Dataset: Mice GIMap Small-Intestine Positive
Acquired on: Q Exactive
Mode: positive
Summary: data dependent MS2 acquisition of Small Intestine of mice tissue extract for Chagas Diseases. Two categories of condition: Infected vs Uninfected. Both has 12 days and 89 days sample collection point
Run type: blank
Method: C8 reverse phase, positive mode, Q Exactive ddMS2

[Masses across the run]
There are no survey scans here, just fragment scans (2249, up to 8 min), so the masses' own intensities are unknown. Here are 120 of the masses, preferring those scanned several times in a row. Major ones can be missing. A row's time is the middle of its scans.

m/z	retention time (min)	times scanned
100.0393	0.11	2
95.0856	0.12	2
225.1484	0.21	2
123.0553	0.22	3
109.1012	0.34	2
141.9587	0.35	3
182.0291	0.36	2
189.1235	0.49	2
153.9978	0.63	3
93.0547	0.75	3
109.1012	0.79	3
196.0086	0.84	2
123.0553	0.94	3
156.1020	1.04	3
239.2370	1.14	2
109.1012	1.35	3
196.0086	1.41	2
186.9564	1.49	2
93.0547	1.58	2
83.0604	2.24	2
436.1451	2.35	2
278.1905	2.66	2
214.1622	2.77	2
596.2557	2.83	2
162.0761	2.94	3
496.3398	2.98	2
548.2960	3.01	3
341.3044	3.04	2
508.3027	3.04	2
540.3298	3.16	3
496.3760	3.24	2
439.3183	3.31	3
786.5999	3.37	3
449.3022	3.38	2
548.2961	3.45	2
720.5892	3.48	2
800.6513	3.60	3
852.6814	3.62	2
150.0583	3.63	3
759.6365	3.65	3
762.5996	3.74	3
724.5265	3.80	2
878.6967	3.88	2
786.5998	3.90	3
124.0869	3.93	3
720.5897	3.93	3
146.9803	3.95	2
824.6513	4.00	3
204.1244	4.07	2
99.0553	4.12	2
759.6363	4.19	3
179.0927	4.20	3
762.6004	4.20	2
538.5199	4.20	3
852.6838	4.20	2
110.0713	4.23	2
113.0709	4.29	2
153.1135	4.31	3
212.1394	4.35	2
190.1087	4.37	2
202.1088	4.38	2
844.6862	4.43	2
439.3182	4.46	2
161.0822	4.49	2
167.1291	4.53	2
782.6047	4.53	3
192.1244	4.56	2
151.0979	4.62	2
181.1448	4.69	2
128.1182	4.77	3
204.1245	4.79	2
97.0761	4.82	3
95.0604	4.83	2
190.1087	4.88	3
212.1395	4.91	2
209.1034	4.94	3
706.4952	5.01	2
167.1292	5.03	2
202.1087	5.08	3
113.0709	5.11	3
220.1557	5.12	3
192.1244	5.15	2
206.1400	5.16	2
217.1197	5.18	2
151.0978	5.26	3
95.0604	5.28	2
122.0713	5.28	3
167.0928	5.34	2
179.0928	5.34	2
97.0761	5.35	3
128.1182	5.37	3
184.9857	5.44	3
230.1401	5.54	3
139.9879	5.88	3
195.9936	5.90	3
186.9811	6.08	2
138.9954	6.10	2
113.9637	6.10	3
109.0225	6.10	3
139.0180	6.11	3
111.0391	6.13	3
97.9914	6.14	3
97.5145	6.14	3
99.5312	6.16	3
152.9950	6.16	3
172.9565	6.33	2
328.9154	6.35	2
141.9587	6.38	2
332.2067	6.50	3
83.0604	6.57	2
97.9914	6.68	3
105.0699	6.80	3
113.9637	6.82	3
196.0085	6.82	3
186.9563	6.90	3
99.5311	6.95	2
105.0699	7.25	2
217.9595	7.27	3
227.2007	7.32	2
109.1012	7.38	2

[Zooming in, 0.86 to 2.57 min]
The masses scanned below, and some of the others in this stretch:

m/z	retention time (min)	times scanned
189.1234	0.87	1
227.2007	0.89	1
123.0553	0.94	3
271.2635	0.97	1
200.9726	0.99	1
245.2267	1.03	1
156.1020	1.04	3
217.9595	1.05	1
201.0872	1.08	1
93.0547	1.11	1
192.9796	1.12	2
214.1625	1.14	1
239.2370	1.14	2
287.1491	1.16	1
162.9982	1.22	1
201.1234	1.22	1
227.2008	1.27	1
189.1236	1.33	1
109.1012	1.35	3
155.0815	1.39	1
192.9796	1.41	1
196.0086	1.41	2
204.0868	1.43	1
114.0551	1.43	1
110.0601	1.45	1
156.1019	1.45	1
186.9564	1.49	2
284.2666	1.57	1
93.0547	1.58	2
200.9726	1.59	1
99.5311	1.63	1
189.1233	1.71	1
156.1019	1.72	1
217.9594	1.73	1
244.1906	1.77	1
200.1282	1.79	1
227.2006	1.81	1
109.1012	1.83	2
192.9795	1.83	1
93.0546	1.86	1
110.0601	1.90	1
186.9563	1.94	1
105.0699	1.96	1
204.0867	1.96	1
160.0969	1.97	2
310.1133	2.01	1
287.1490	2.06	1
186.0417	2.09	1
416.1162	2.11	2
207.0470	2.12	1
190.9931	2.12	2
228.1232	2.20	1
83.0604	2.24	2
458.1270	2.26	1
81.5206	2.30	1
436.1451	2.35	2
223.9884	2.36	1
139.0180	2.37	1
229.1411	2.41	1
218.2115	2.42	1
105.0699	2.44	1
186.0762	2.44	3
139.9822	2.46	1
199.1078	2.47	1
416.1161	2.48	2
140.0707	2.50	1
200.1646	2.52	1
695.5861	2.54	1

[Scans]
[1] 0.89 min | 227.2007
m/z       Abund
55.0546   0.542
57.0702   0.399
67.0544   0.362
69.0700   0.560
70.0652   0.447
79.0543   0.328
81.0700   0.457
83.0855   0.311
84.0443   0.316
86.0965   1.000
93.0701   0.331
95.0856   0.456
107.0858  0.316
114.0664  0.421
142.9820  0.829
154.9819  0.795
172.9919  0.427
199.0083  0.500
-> Fragments with one fitting formula: 95.0856 C7H11+, 83.0855 C6H11+, 81.0700 C6H9+, 69.0700 C5H9+, 67.0544 C5H7+, 57.0702 C4H9+, 55.0546 C4H7+. No confident formula. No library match.

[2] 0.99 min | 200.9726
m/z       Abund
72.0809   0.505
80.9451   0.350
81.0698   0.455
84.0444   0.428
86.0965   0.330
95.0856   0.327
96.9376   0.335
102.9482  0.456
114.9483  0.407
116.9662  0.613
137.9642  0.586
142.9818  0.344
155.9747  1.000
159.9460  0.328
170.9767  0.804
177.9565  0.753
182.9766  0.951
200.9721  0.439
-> Reads as inorganic or metal-containing ion.

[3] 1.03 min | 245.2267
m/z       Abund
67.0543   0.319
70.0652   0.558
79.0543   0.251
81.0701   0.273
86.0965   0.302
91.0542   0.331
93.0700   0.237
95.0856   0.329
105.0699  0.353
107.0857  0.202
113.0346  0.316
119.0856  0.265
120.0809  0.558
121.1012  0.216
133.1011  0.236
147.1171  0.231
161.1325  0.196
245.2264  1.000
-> Fragments with one fitting formula: 161.1325 C12H17+, 147.1171 C11H15+, 133.1011 C10H13+, 121.1012 C9H13+, 119.0856 C9H11+, 107.0857 C8H11+, 105.0699 C8H9+, 95.0856 C7H11+, 93.0700 C7H9+, 91.0542 C7H7+, 81.0701 C6H9+, 79.0543 C6H7+, 67.0543 C5H7+. No confident formula. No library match.

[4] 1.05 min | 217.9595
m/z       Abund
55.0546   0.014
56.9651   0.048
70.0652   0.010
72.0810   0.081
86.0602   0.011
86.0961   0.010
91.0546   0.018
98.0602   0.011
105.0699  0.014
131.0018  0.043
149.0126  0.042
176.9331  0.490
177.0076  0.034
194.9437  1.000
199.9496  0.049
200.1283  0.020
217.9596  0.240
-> Likely salt cluster ion: C4H7NO3NaK2+.

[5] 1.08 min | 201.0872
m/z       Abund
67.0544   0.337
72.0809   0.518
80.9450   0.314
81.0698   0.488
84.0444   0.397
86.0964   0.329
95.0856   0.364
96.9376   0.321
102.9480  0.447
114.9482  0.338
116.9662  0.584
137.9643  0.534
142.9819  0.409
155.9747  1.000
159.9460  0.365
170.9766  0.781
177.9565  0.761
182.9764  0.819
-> Best ion formula, uncertain: C8H13N2O4+. This spectrum alone may not be enough to confirm it. Much of the strong signal is not assigned to this ion.

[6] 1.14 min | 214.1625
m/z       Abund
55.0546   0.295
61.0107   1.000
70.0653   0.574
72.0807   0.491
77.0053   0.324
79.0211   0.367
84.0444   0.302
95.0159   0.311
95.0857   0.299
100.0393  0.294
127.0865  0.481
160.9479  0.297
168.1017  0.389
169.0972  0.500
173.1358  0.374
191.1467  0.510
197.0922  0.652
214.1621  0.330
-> Best ion formula, uncertain: C12H24NS+. This spectrum alone may not be enough to confirm it.

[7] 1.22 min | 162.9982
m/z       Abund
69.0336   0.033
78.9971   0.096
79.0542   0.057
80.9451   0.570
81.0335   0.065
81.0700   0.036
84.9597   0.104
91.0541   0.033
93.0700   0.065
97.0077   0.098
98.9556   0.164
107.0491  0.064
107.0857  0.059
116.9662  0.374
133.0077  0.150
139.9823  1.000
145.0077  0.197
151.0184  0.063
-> Reads as inorganic or metal-containing ion. This scan alone may not settle the call.

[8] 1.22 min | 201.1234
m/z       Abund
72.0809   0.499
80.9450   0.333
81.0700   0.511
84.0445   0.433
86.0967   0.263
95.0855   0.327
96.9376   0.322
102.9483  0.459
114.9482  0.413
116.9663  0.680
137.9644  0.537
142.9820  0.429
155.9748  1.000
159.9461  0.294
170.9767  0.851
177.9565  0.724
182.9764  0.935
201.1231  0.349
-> Composition C9H17N2O3+; not identified further. This scan alone may not settle the call. Much of the strong signal is not assigned to this ion.

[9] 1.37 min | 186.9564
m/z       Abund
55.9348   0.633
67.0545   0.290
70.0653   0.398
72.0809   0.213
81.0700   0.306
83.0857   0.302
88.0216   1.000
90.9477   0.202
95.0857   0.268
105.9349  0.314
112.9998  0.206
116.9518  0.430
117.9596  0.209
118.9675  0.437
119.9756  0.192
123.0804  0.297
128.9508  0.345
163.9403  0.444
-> Reads as inorganic or metal-containing ion.

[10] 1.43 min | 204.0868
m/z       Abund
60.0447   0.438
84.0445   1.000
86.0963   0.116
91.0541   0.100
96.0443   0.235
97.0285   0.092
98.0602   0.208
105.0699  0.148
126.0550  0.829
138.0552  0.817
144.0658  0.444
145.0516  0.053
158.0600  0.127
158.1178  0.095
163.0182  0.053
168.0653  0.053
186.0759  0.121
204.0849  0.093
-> [M+H-H2O]+ of C8H15NO6; best candidate, uncertain: N-acetylglucosamine, CC(=O)NC1C(O)OC(CO)C(O)C1O. Likely class: Organooxygen compounds.
Peak assignments: 60.0447 C2H6NO+; 84.0445 C4H6NO+; 86.0963 C5H12N+; 91.0541 C7H7+; 96.0443 C5H6NO+; 97.0285 C5H5O2+; 98.0602 C5H8NO+; 126.0550 C6H8NO2+; 138.0552 C7H8NO2+; 144.0658 C6H10NO3+; 168.0653 C8H10NO3+; 186.0759 C8H12NO4+; 204.0849 C8H14NO5+ precursor
Ranked candidates: N-acetylglucosamine, CC(=O)NC1C(O)OC(CO)C(O)C1O as [M+H-H2O]+ 0.56; N-Acetyl-glucopyranosylamine, CC(=O)NC1OC(CO)C(O)C(O)C1O as [M+H-H2O]+ 0.10; CC1=NC2C(O1)OC(CO)C(O)C2O as [M+H]+ 0.04; not listed 0.30

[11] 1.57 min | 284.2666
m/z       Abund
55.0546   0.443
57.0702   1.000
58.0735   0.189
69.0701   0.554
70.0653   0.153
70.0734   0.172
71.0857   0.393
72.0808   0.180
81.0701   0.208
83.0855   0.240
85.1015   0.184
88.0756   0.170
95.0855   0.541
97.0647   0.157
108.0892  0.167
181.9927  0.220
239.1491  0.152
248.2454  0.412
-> Losses from the precursor: 2 H2O to 248.2454. Fragments with one fitting formula: 83.0855 C6H11+, 81.0701 C6H9+, 72.0808 C4H10N+, 71.0857 C5H11+, 70.0653 C4H8N+, 69.0701 C5H9+, 57.0702 C4H9+, 55.0546 C4H7+. No confident formula. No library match.

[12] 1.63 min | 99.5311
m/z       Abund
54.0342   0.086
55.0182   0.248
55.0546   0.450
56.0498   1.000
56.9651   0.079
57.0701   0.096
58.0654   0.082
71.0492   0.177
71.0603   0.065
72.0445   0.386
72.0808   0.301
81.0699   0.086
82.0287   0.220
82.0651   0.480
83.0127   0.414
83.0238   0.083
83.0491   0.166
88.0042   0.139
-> No confident formula. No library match.

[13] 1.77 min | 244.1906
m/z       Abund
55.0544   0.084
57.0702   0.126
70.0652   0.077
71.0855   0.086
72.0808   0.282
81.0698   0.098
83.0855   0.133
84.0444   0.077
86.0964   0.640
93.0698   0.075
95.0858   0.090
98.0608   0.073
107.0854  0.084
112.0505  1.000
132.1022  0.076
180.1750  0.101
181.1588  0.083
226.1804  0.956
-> C13H26NO3+; most likely C13H25NO3 as [M+H]+. No structure assigned.
Peak assignments: 55.0544 C4H7+; 57.0702 C4H9+; 70.0652 C4H8N+; 71.0855 C5H11+; 72.0808 C4H10N+; 81.0698 C6H9+; 83.0855 C6H11+; 84.0444 C4H6NO+; 86.0964 C5H12N+; 93.0698 C7H9+; 95.0858 C7H11+; 98.0608 C5H8NO+; 107.0854 C8H11+; 132.1022 C6H14NO2+; 180.1750 C12H22N+; 181.1588 C12H21O+; 226.1804 C13H24NO2+

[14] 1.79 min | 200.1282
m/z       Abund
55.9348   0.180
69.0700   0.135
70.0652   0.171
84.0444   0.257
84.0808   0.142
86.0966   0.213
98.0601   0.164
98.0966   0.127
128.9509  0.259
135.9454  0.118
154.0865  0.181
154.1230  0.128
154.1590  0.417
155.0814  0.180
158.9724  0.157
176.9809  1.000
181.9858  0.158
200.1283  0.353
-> Best ion formula, uncertain: C10H18NO3+. Another ion of the same compound would help confirm this.

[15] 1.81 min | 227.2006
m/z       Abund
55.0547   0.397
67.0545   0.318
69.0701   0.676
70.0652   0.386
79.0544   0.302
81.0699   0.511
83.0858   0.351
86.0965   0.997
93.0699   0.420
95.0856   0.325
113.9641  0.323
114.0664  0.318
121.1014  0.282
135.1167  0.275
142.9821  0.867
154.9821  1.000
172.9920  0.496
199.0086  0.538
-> Fragments with one fitting formula: 95.0856 C7H11+, 83.0858 C6H11+, 81.0699 C6H9+, 69.0701 C5H9+, 67.0545 C5H7+, 55.0547 C4H7+. No confident formula. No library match.

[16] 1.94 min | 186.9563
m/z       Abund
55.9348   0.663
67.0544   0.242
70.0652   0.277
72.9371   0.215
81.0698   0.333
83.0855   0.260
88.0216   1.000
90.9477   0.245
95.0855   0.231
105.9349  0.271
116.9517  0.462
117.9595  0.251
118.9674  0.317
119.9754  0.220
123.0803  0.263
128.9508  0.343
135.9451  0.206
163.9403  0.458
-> Reads as inorganic or metal-containing ion.

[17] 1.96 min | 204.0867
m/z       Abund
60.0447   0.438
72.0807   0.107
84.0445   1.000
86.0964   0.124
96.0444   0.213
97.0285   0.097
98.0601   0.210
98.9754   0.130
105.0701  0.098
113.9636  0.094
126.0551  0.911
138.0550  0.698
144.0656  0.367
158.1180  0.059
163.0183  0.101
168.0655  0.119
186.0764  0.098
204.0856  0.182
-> [M+H-H2O]+ of C8H15NO6; best candidate, uncertain: N-acetylglucosamine, CC(=O)NC1C(O)OC(CO)C(O)C1O. Likely class: Organooxygen compounds.
Peak assignments: 60.0447 C2H6NO+; 72.0807 C4H10N+; 84.0445 C4H6NO+; 86.0964 C5H12N+; 96.0444 C5H6NO+; 97.0285 C5H5O2+; 98.0601 C5H8NO+; 126.0551 C6H8NO2+; 138.0550 C7H8NO2+; 144.0656 C6H10NO3+; 168.0655 C8H10NO3+; 186.0764 C8H12NO4+; 204.0856 C8H14NO5+ precursor
Ranked candidates: N-acetylglucosamine, CC(=O)NC1C(O)OC(CO)C(O)C1O as [M+H-H2O]+ 0.56; N-Acetyl-glucopyranosylamine, CC(=O)NC1OC(CO)C(O)C(O)C1O as [M+H-H2O]+ 0.10; CC1=NC2C(O1)OC(CO)C(O)C2O as [M+H]+ 0.04; not listed 0.30

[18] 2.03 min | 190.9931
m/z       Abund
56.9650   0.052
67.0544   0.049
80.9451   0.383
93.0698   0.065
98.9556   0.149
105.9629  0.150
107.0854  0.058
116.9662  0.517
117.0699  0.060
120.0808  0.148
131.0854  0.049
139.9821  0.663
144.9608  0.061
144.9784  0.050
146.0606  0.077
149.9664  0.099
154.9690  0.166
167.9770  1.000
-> Reads as inorganic or metal-containing ion.

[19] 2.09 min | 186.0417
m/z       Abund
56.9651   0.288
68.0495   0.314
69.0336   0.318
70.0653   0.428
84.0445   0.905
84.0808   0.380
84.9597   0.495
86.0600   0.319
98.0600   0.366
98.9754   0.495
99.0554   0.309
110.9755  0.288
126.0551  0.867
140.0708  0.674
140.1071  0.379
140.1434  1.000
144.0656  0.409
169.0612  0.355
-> Fragments with one fitting formula: 126.0551 C6H8NO2+, 99.0554 C4H7N2O+, 98.0600 C5H8NO+, 84.0445 C4H6NO+, 70.0653 C4H8N+, 69.0336 C4H5O+, 68.0495 C4H6N+. No confident formula. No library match.

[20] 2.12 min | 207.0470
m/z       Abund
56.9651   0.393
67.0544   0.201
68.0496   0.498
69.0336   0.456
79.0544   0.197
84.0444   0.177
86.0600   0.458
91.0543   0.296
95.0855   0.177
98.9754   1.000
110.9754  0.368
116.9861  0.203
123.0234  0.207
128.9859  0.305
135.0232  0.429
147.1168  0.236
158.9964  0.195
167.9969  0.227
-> Likely calcium adduct ion: CaC5H15N2O2S+.

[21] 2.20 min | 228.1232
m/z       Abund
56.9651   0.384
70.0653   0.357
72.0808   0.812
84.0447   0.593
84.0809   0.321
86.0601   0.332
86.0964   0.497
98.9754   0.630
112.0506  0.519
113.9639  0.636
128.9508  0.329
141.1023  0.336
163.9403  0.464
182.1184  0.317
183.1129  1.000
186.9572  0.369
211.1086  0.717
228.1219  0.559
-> Best ion formula, uncertain: C11H18NO4+.

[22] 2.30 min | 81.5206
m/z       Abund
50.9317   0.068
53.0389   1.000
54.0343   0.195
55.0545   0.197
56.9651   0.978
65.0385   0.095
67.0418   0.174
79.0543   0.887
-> No confident formula. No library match.

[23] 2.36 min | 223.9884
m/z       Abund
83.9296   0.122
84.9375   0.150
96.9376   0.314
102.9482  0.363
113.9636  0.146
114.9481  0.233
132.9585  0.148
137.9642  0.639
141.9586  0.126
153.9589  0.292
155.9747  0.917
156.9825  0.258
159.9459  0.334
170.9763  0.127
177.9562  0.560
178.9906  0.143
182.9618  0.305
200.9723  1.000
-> Reads as inorganic or metal-containing ion. This scan alone may not settle the call.

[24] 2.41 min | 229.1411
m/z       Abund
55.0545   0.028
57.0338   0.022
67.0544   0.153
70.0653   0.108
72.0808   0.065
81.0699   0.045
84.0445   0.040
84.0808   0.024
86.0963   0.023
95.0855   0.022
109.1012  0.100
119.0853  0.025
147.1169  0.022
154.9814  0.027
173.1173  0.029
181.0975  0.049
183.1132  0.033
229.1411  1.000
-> Fragments with one fitting formula: 173.1173 C9H17O3+, 86.0963 C5H12N+, 84.0808 C5H10N+, 72.0808 C4H10N+, 70.0653 C4H8N+. No confident formula. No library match.

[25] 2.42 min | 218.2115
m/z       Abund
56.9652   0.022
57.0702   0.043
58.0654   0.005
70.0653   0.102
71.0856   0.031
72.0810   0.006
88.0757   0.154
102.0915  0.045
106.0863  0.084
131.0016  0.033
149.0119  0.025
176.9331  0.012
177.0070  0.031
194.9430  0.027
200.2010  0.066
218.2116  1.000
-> [M+H]+ of C12H27NO2; best candidate, uncertain: 2-[2-hydroxyethyl(octyl)amino]ethanol, CCCCCCCCN(CCO)CCO. Likely class: Organonitrogen compounds.
Peak assignments: 57.0702 C4H9+; 70.0653 C4H8N+; 71.0856 C5H11+; 72.0810 C4H10N+; 88.0757 C4H10NO+; 102.0915 C5H12NO+; 106.0863 C4H12NO2+; 200.2010 C12H26NO+; 218.2116 C12H28NO2+ precursor
Ranked candidates: 2-[2-hydroxyethyl(octyl)amino]ethanol, CCCCCCCCN(CCO)CCO as [M+H]+ 0.58; Dodecanoic acid, CCCCCCCCCCCC(=O)O as [M+NH4]+ 0.07; not listed 0.35

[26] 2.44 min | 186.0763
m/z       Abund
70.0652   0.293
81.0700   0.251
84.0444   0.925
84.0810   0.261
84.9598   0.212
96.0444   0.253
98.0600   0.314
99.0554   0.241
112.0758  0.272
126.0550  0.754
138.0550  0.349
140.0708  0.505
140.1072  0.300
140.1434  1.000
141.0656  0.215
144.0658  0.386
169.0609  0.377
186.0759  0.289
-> Composition C8H12NO4+; not identified further.
Peak assignments: 70.0652 C4H8N+; 81.0700 C6H9+; 84.0444 C4H6NO+; 84.0810 C5H10N+; 96.0444 C5H6NO+; 98.0600 C5H8NO+; 112.0758 C6H10NO+; 126.0550 C6H8NO2+; 138.0550 C7H8NO2+; 140.0708 C7H10NO2+; 144.0658 C6H10NO3+; 186.0759 C8H12NO4+ precursor
Ranked candidates: CC(=O)NC1C2OCC(O2)C(O)C1O as [M+H-H2O]+ 0.08; N-Acetyl-D-Mannosamine, CC(=O)NC(C=O)C(O)C(O)C(O)CO as [M+H-2H2O]+ 0.03; not listed 0.89

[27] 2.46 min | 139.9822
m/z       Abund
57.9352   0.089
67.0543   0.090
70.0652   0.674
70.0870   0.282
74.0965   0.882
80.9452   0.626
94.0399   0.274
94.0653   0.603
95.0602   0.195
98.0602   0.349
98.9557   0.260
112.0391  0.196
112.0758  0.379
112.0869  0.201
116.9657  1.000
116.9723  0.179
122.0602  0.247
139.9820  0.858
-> Reads as inorganic or metal-containing ion. This scan alone may not settle the call.

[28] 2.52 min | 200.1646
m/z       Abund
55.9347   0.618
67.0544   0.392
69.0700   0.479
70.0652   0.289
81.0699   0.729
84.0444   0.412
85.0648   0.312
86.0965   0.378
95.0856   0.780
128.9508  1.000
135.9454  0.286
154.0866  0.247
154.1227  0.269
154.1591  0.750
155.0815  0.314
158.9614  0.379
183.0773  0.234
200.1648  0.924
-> Best ion formula, uncertain: C11H22NO2+.
Peak assignments: 67.0544 C5H7+; 69.0700 C5H9+; 70.0652 C4H8N+; 81.0699 C6H9+; 84.0444 C4H6NO+; 85.0648 C5H9O+; 86.0965 C5H12N+; 95.0856 C7H11+; 154.1227 C9H16NO+; 154.1591 C10H20N+; 200.1648 C11H22NO2+ precursor
Ranked candidates for C11H21NO2 [M+H]+: 2-aminoundec-10-enoic acid, C=CCCCCCCCC(N)C(=O)O 0.14; not listed 0.86

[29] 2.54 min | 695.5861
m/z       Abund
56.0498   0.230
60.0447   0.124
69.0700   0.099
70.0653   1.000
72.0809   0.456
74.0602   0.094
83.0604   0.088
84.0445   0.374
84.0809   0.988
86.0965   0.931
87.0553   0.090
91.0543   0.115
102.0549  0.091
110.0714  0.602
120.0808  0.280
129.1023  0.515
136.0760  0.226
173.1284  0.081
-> Fragments with one fitting formula: 173.1284 C8H17N2O2+, 136.0760 C8H10NO+, 129.1023 C6H13N2O+, 120.0808 C8H10N+, 110.0714 C5H8N3+, 102.0549 C4H8NO2+, 91.0543 C7H7+, 87.0553 C3H7N2O+, 86.0965 C5H12N+, 84.0809 C5H10N+, 84.0445 C4H6NO+, 83.0604 C4H7N2+, 74.0602 C3H8NO+, 72.0809 C4H10N+, 70.0653 C4H8N+, 69.0700 C5H9+, 60.0447 C2H6NO+, 56.0498 C3H6N+. No confident formula. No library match.

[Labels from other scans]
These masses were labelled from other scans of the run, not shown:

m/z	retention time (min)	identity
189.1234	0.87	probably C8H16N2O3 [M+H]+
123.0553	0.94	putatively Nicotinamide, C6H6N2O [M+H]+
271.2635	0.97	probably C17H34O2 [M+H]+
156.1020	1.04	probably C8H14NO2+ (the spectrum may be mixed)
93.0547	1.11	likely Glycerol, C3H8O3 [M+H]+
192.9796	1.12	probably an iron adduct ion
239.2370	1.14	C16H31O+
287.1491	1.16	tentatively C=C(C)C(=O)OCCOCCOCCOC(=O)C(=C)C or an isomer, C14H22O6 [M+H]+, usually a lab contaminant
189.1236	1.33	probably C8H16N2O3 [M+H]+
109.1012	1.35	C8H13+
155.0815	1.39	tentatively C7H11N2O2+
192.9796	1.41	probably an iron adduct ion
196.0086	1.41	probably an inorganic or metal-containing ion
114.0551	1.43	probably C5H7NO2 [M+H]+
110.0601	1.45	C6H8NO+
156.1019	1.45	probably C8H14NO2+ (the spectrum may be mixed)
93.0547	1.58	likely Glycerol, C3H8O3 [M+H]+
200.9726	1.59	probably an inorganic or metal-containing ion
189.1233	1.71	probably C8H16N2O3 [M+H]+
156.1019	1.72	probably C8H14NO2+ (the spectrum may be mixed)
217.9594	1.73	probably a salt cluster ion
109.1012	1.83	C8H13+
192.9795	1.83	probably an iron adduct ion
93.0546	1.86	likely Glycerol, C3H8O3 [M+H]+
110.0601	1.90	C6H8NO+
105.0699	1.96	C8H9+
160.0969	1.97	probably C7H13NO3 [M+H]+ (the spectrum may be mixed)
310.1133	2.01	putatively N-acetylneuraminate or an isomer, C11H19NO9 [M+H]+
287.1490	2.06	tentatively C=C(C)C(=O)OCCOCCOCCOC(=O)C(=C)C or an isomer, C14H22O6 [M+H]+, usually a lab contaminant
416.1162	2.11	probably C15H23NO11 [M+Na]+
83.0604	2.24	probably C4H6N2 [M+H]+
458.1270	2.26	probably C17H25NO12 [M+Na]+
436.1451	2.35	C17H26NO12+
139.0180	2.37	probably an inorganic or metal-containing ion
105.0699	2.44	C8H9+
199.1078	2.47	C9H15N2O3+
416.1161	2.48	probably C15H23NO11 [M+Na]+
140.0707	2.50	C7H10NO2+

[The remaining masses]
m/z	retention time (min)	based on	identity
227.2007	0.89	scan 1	unassigned
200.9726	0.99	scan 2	probably an inorganic or metal-containing ion
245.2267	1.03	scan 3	unassigned
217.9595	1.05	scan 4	probably a salt cluster ion
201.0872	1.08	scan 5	tentatively C8H13N2O4+ (the spectrum may be mixed)
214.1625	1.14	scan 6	tentatively C12H24NS+
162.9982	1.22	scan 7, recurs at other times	probably an inorganic or metal-containing ion (perhaps background, or a peak's tail)
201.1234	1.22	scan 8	probably C9H17N2O3+ (the spectrum may be mixed)
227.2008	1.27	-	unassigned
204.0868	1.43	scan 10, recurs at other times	tentatively N-acetylglucosamine, C8H15NO6 [M+H-H2O]+ (perhaps background, or a peak's tail)
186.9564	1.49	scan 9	probably an inorganic or metal-containing ion
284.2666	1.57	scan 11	unassigned
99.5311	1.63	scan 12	unassigned
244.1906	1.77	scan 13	probably C13H25NO3 [M+H]+
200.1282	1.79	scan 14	tentatively C10H18NO3+
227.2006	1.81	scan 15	unassigned
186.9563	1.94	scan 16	probably an inorganic or metal-containing ion
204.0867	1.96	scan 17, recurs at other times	tentatively N-acetylglucosamine, C8H15NO6 [M+H-H2O]+ (perhaps background, or a peak's tail)
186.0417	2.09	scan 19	unassigned
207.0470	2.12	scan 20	probably a calcium adduct ion
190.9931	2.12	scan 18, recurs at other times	probably an inorganic or metal-containing ion (perhaps background, or a peak's tail)
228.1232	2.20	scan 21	tentatively C11H18NO4+
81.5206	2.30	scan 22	unassigned
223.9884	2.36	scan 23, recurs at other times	probably an inorganic or metal-containing ion (perhaps background, or a peak's tail)
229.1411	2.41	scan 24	unassigned
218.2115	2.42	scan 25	tentatively 2-[2-hydroxyethyl(octyl)amino]ethanol, C12H27NO2 [M+H]+, usually a lab contaminant
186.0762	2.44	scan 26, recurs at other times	C8H12NO4+ (perhaps background, or a peak's tail)
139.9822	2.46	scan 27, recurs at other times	probably an inorganic or metal-containing ion (perhaps background, or a peak's tail)
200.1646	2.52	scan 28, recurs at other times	tentatively C11H22NO2+ (perhaps background, or a peak's tail)
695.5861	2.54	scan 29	unassigned